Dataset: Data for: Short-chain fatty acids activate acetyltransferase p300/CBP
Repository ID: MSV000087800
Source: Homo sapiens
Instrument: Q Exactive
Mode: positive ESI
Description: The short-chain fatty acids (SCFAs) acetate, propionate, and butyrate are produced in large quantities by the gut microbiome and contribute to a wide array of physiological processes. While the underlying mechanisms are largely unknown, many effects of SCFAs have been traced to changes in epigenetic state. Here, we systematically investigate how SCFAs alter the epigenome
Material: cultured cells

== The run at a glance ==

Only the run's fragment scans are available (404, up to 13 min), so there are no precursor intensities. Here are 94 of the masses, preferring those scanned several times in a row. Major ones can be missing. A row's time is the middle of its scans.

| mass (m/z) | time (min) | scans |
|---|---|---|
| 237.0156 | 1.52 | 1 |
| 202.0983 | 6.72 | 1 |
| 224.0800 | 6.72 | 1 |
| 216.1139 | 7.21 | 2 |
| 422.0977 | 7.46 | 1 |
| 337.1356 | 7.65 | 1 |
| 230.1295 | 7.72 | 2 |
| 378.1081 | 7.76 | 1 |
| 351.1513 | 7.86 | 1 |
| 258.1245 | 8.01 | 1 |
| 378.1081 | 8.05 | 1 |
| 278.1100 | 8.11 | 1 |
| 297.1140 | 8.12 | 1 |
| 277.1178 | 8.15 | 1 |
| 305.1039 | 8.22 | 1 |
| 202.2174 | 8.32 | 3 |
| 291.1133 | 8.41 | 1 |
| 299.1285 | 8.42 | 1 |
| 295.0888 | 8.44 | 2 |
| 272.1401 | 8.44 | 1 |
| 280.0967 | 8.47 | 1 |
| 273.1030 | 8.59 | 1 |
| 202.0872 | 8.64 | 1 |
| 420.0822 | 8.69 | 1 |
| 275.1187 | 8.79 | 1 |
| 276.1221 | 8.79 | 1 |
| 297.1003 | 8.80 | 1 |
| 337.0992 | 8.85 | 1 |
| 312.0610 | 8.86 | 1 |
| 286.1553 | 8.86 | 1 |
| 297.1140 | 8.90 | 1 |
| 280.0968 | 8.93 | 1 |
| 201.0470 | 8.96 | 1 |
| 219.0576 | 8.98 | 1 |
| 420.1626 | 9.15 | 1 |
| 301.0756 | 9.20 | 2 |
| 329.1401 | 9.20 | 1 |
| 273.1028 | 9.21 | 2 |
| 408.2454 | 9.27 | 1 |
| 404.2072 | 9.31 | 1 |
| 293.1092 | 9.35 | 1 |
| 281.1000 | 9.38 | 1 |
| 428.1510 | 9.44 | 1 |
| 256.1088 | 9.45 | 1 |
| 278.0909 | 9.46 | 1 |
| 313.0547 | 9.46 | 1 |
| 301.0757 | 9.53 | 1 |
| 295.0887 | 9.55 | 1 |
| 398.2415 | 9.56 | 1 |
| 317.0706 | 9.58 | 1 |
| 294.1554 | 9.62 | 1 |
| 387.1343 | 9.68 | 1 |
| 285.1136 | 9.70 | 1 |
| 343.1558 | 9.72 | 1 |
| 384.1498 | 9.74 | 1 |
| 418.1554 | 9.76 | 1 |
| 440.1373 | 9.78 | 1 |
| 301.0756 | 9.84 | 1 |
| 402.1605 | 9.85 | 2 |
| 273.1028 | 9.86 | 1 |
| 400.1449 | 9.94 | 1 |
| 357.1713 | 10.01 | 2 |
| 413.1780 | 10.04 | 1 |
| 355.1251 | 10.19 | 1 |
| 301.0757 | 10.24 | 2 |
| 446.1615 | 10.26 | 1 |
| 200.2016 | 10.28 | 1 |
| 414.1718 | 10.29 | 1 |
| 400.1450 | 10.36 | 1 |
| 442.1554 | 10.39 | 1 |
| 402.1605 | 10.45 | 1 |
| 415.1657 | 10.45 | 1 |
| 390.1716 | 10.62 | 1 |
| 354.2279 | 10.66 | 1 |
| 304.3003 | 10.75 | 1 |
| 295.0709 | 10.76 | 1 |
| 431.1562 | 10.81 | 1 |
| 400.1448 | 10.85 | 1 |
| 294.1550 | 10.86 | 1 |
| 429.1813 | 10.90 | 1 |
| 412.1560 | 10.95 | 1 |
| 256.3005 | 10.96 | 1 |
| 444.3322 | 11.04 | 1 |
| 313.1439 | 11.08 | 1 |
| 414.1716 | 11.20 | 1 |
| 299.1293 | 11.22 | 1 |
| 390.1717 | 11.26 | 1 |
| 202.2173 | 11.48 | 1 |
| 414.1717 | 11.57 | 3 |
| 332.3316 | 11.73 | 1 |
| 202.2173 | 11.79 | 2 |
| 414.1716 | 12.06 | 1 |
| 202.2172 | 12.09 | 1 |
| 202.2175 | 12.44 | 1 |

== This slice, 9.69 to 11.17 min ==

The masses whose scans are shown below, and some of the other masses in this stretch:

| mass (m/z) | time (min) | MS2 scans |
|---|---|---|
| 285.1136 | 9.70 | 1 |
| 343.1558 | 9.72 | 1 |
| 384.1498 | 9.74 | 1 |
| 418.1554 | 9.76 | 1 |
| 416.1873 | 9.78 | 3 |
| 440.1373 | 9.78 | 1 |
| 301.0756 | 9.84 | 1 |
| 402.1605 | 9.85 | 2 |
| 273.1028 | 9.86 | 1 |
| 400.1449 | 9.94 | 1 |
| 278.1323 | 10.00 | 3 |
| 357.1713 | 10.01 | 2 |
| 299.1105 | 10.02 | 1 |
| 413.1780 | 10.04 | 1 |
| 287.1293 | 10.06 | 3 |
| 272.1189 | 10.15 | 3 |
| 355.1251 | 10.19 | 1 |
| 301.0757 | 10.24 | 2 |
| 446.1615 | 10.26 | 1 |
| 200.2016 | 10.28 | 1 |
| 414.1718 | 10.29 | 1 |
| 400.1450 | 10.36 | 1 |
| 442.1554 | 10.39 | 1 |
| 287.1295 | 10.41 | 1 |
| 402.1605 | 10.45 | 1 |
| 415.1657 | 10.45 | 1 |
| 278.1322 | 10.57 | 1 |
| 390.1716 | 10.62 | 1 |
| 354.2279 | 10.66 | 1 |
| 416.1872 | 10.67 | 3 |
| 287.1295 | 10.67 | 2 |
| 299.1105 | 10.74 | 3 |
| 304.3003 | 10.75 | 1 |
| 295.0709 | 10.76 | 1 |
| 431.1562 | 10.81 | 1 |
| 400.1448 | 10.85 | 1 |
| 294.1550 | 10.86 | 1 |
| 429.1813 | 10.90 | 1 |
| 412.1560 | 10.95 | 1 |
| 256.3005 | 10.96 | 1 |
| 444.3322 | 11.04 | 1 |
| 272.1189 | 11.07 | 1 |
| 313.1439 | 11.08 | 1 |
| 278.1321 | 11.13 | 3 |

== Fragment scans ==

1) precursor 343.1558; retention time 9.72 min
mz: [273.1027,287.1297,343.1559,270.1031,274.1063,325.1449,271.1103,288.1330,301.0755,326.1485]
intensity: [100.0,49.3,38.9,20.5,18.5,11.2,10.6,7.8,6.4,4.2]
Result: Precursor loses H2O to 325.1449.

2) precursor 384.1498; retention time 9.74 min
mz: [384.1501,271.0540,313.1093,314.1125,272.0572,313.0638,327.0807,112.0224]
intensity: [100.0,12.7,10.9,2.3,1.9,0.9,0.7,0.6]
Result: Unknown.

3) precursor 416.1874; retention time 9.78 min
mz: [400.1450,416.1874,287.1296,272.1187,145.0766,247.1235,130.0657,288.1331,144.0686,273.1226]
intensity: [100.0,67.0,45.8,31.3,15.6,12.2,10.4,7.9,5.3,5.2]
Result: Small ions: 145.0766 C9H9N2+, 130.0657 C9H8N+.

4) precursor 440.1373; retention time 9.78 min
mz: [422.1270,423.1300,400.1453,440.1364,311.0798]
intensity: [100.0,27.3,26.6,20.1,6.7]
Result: Precursor loses H2O to 422.1270.

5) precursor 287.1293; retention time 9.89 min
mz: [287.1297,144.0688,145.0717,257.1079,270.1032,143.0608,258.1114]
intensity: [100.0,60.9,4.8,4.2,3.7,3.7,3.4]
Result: Best ion formula, uncertain: C18H15N4+.
Peak assignments: 143.0608 = C9H7N2+; 144.0688 = C9H8N2+•; 270.1032 = C18H12N3+ loss of NH3; 287.1297 = C18H15N4+ (precursor)

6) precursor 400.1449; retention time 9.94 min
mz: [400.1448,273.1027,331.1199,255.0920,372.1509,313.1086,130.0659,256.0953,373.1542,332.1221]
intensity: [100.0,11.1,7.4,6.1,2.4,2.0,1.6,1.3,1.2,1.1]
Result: Precursor loses CO to 372.1509. Small ions: 130.0659 C9H8N+.

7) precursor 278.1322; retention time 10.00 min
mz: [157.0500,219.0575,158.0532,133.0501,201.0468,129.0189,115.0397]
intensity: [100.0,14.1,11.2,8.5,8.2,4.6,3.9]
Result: [M+H]+ of C12H20O7, probably Triethyl citrate, CCOC(=O)CC(O)(CC(=O)OCC)C(=O)OCC. Likely class: Carboxylic acids and derivatives. What was isolated is the M+1 isotope of that ion.

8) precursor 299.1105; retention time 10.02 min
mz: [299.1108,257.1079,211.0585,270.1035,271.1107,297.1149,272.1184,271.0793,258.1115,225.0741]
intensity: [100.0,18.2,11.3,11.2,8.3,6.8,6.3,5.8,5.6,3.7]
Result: Composition C12H20NaO7+; not identified further.

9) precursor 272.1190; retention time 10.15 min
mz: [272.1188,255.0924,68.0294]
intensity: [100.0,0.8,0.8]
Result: C18H14N3+; most likely C18H13N3 as [M+H]+. No structure assigned.
Peak assignments: 255.0924 = C18H11N2+ loss of NH3; 272.1188 = C18H14N3+ (precursor)

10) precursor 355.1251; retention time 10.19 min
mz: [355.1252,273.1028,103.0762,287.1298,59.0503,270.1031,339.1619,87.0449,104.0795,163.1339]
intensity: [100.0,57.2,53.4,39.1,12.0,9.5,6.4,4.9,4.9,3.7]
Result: Small ions: 163.1339 C8H19O3+, 103.0762 C5H11O2+, 87.0449 C4H7O2+.

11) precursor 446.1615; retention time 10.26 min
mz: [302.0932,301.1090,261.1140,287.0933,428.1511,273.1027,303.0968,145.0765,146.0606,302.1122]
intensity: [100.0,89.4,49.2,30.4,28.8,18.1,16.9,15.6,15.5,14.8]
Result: Precursor loses H2O to 428.1511. Small ions: 145.0765 C9H9N2+. Ranked ion formulas (unconfirmed): C19H24N7O4S+, score 0.09.

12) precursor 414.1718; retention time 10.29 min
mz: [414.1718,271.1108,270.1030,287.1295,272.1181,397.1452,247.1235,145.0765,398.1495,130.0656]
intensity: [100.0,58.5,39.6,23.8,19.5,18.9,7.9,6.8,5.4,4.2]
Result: Precursor loses NH3 to 397.1452. Ranked ion formulas (unconfirmed): C24H26ClN3Na+, score 0.52. Top candidate: [M+Na]+ of C24H26ClN3. If C24H26ClN3Na+: assigned ions: 397.1452 C24H23ClN2Na+, 287.1295 C15H21ClN2Na+, 272.1181 C15H20ClNNa+, 145.0765 C9H9N2+, 130.0656 C9H8N+.

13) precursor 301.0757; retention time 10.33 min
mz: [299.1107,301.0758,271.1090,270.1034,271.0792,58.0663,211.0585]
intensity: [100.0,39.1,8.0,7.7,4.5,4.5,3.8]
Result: Best ion formula, uncertain: C18H15NaOP+. Another ion of the same compound would help confirm this. Some main peaks are unassigned, so the spectrum may be mixed.

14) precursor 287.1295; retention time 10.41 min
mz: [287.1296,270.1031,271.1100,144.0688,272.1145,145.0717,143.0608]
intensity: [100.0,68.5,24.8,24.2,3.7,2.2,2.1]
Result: Best ion formula, uncertain: C18H15N4+.
Ranked candidates for C18H14N4 [M+H]+: Nc1ccc(-c2ccc(N)c3cccnc23)c2ncccc12 (in silico) 0.11; other 0.89
Peak assignments: 144.0688 = C9H8N2+•; 270.1031 = C18H12N3+ loss of NH3; 287.1296 = C18H15N4+ (precursor)

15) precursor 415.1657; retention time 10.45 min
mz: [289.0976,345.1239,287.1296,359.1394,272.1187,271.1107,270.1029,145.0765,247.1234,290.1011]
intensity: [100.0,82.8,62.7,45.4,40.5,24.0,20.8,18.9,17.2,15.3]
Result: Small ions: 145.0765 C9H9N2+.

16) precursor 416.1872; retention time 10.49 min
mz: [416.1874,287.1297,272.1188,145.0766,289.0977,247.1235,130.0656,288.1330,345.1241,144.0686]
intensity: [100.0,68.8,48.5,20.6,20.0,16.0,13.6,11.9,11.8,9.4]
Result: Small ions: 145.0766 C9H9N2+, 130.0656 C9H8N+. Ranked ion formulas (unconfirmed): C27H22N5+, score 0.09.

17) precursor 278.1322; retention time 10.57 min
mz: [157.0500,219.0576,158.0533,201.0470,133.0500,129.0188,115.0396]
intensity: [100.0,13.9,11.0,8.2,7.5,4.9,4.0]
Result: [M+H]+ of C12H20O7, probably Triethyl citrate, CCOC(=O)CC(O)(CC(=O)OCC)C(=O)OCC. What was isolated is the M+1 isotope of that ion.

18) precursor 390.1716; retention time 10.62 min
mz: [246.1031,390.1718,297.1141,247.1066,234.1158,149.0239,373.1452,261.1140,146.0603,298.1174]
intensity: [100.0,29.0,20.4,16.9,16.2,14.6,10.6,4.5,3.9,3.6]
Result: Best ion formula, uncertain: C25H20N5+.
Peak assignments: 234.1158 = C16H14N2+•; 246.1031 = C16H12N3+; 261.1140 = C16H13N4+; 297.1141 = C19H13N4+ loss of C6H7N; 390.1718 = C25H20N5+ (precursor)

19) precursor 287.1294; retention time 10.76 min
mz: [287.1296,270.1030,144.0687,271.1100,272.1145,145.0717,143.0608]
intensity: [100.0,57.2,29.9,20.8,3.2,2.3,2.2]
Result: Best ion formula, uncertain: C18H15N4+.
Peak assignments: 144.0687 = C9H8N2+•; 270.1030 = C18H12N3+ loss of NH3; 287.1296 = C18H15N4+ (precursor)

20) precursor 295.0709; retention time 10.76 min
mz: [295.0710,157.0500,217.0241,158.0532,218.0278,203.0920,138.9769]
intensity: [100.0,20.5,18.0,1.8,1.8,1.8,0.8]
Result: Best ion formula, uncertain: C18H16PS+.

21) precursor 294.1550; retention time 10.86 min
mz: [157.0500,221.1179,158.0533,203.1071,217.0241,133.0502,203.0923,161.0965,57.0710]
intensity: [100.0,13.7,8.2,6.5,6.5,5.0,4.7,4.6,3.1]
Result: [M+NH4]+ of C12H20O7, probably Triethyl citrate, CCOC(=O)CC(O)(CC(=O)OCC)C(=O)OCC.
Ranked candidates for C12H20O7 [M+NH4]+: Triethyl citrate, CCOC(=O)CC(O)(CC(=O)OCC)C(=O)OCC 0.89; other 0.11
Peak assignments: 161.0965 = C11H13O+; 203.0923 = C9H15O5+ loss of C3H9NO2

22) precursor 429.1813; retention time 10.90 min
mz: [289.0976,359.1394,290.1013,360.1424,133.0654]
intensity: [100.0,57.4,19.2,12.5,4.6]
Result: Ranked ion formulas (unconfirmed): C17H35O8P2+, score 0.22.

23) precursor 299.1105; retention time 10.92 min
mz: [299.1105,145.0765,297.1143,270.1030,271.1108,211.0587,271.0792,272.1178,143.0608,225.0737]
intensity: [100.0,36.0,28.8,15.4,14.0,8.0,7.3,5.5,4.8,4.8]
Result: Best ion formula, uncertain: C12H20NaO7+.

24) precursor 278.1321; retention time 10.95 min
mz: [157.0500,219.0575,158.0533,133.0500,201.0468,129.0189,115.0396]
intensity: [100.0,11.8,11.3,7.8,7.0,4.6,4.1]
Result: [M+H]+ of C12H20O7, probably Triethyl citrate, CCOC(=O)CC(O)(CC(=O)OCC)C(=O)OCC. What was isolated is the M+1 isotope of that ion.

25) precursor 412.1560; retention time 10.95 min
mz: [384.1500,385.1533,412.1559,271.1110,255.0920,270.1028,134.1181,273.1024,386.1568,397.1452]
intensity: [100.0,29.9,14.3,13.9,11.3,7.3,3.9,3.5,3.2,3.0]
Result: Ranked ion formulas (unconfirmed): C20H28Cl2N3O2+, score 0.70. Top candidate: [M+H]+ of C20H27Cl2N3O2. If C20H28Cl2N3O2+: assigned ions: 270.1028 C11H22Cl2NO2+, 255.0920 C11H21Cl2O2+.

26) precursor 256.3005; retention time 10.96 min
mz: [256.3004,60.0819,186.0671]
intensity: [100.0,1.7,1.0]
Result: Composition C17H38N+; not identified further. Likely class: Organonitrogen compounds. A better scan would help confirm this.
Peak assignments: 60.0819 = C3H10N+; 256.3004 = C17H38N+ (precursor)

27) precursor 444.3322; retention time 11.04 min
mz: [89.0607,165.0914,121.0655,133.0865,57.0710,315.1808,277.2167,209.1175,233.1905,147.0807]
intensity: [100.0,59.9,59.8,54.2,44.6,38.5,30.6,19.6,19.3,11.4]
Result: [M+NH4]+ of C24H42O6, probably CC(C)(C)CC(C)(C)c1ccc(OCCOCCOCCOCCOCCO)cc1.
Ranked candidates for C24H42O6 [M+NH4]+: CC(C)(C)CC(C)(C)c1ccc(OCCOCCOCCOCCOCCO)cc1 0.76; other 0.24
Peak assignments: 57.0710 = C4H9+ (*C(C)(C)C); 121.0655 = C8H9O+; 147.0807 = C10H11O+; 165.0914 = C10H13O2+; 209.1175 = C12H17O3+; 233.1905 = C16H25O+ (*CCOc1ccc(C(C)(C)CC(C)(C)C)cc1); 315.1808 = C16H27O6+ (*c1ccc(OCCOCCOCCOCCOCCO)cc1)

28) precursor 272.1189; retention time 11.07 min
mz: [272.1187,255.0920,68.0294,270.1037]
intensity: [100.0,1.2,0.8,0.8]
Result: Composition C18H14N3+; not identified further.

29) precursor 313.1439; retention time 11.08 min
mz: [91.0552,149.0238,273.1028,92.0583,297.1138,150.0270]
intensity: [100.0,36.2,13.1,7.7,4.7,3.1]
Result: Likely Benzyl butyl phthalate, CCCCOC(=O)c1ccccc1C(=O)OCc1ccccc1 or a close isomer (C19H20O4, [M+H]+).
Peak assignments: 91.0552 = C7H7+; 149.0238 = C8H5O3+; 297.1138 = C18H17O4+ loss of CH4

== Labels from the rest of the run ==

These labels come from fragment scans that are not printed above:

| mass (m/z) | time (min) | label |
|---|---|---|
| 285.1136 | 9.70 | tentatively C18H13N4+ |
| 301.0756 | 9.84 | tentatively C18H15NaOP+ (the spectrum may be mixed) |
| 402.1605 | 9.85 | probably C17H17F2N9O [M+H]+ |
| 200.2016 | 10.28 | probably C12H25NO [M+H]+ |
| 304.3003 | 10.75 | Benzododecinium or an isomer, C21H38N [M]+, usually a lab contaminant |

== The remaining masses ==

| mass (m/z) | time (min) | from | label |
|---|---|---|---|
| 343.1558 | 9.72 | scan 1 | not assigned |
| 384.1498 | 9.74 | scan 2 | not assigned |
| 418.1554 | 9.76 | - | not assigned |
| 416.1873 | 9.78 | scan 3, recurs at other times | not assigned (perhaps background, or a peak's tail) |
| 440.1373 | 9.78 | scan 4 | not assigned |
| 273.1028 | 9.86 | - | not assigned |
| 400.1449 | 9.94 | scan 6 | not assigned |
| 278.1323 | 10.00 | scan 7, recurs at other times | perhaps an isotope peak of C12H21O7+ (perhaps background, or a peak's tail) |
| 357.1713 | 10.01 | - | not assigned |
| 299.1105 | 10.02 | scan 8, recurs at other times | probably C12H20NaO7+ (perhaps background, or a peak's tail) |
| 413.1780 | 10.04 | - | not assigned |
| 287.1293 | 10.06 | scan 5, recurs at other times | tentatively C18H15N4+ (perhaps background, or a peak's tail) |
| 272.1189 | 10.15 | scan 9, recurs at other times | probably C18H13N3 [M+H]+ (perhaps background, or a peak's tail) |
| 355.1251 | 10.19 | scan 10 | not assigned |
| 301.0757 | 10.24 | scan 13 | tentatively C18H15NaOP+ (the spectrum may be mixed) |
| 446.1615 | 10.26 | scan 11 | not assigned |
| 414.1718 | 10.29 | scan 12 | not assigned |
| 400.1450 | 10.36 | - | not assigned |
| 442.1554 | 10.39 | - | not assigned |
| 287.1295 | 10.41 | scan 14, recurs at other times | tentatively C18H15N4+ (perhaps background, or a peak's tail) |
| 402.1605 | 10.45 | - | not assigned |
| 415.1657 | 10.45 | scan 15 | not assigned |
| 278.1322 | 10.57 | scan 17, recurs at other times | perhaps an isotope peak of C12H21O7+ (perhaps background, or a peak's tail) |
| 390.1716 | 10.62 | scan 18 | tentatively C25H20N5+ |
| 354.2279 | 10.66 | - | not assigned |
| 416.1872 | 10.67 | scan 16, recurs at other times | not assigned (perhaps background, or a peak's tail) |
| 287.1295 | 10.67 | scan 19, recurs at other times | tentatively C18H15N4+ (perhaps background, or a peak's tail) |
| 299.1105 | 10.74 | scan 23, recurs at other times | tentatively C12H20NaO7+ (perhaps background, or a peak's tail) |
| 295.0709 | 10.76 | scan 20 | tentatively C18H16PS+ |
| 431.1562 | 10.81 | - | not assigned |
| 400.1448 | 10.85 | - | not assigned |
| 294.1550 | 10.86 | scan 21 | likely Triethyl citrate, C12H20O7 [M+NH4]+, usually a lab contaminant |
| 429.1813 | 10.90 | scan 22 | not assigned |
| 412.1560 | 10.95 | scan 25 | not assigned |
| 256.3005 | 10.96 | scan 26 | probably C17H38N+ |
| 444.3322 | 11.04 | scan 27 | likely CC(C)(C)CC(C)(C)c1ccc(OCCOCCOCCOCCOCCO)cc1, C24H42O6 [M+NH4]+, usually a lab contaminant |
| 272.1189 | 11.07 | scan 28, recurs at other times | probably C18H14N3+ (perhaps background, or a peak's tail) |
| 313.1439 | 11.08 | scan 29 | likely Benzyl butyl phthalate or an isomer, C19H20O4 [M+H]+, usually a lab contaminant |
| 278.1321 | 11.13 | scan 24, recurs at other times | perhaps an isotope peak of C12H21O7+ (perhaps background, or a peak's tail) |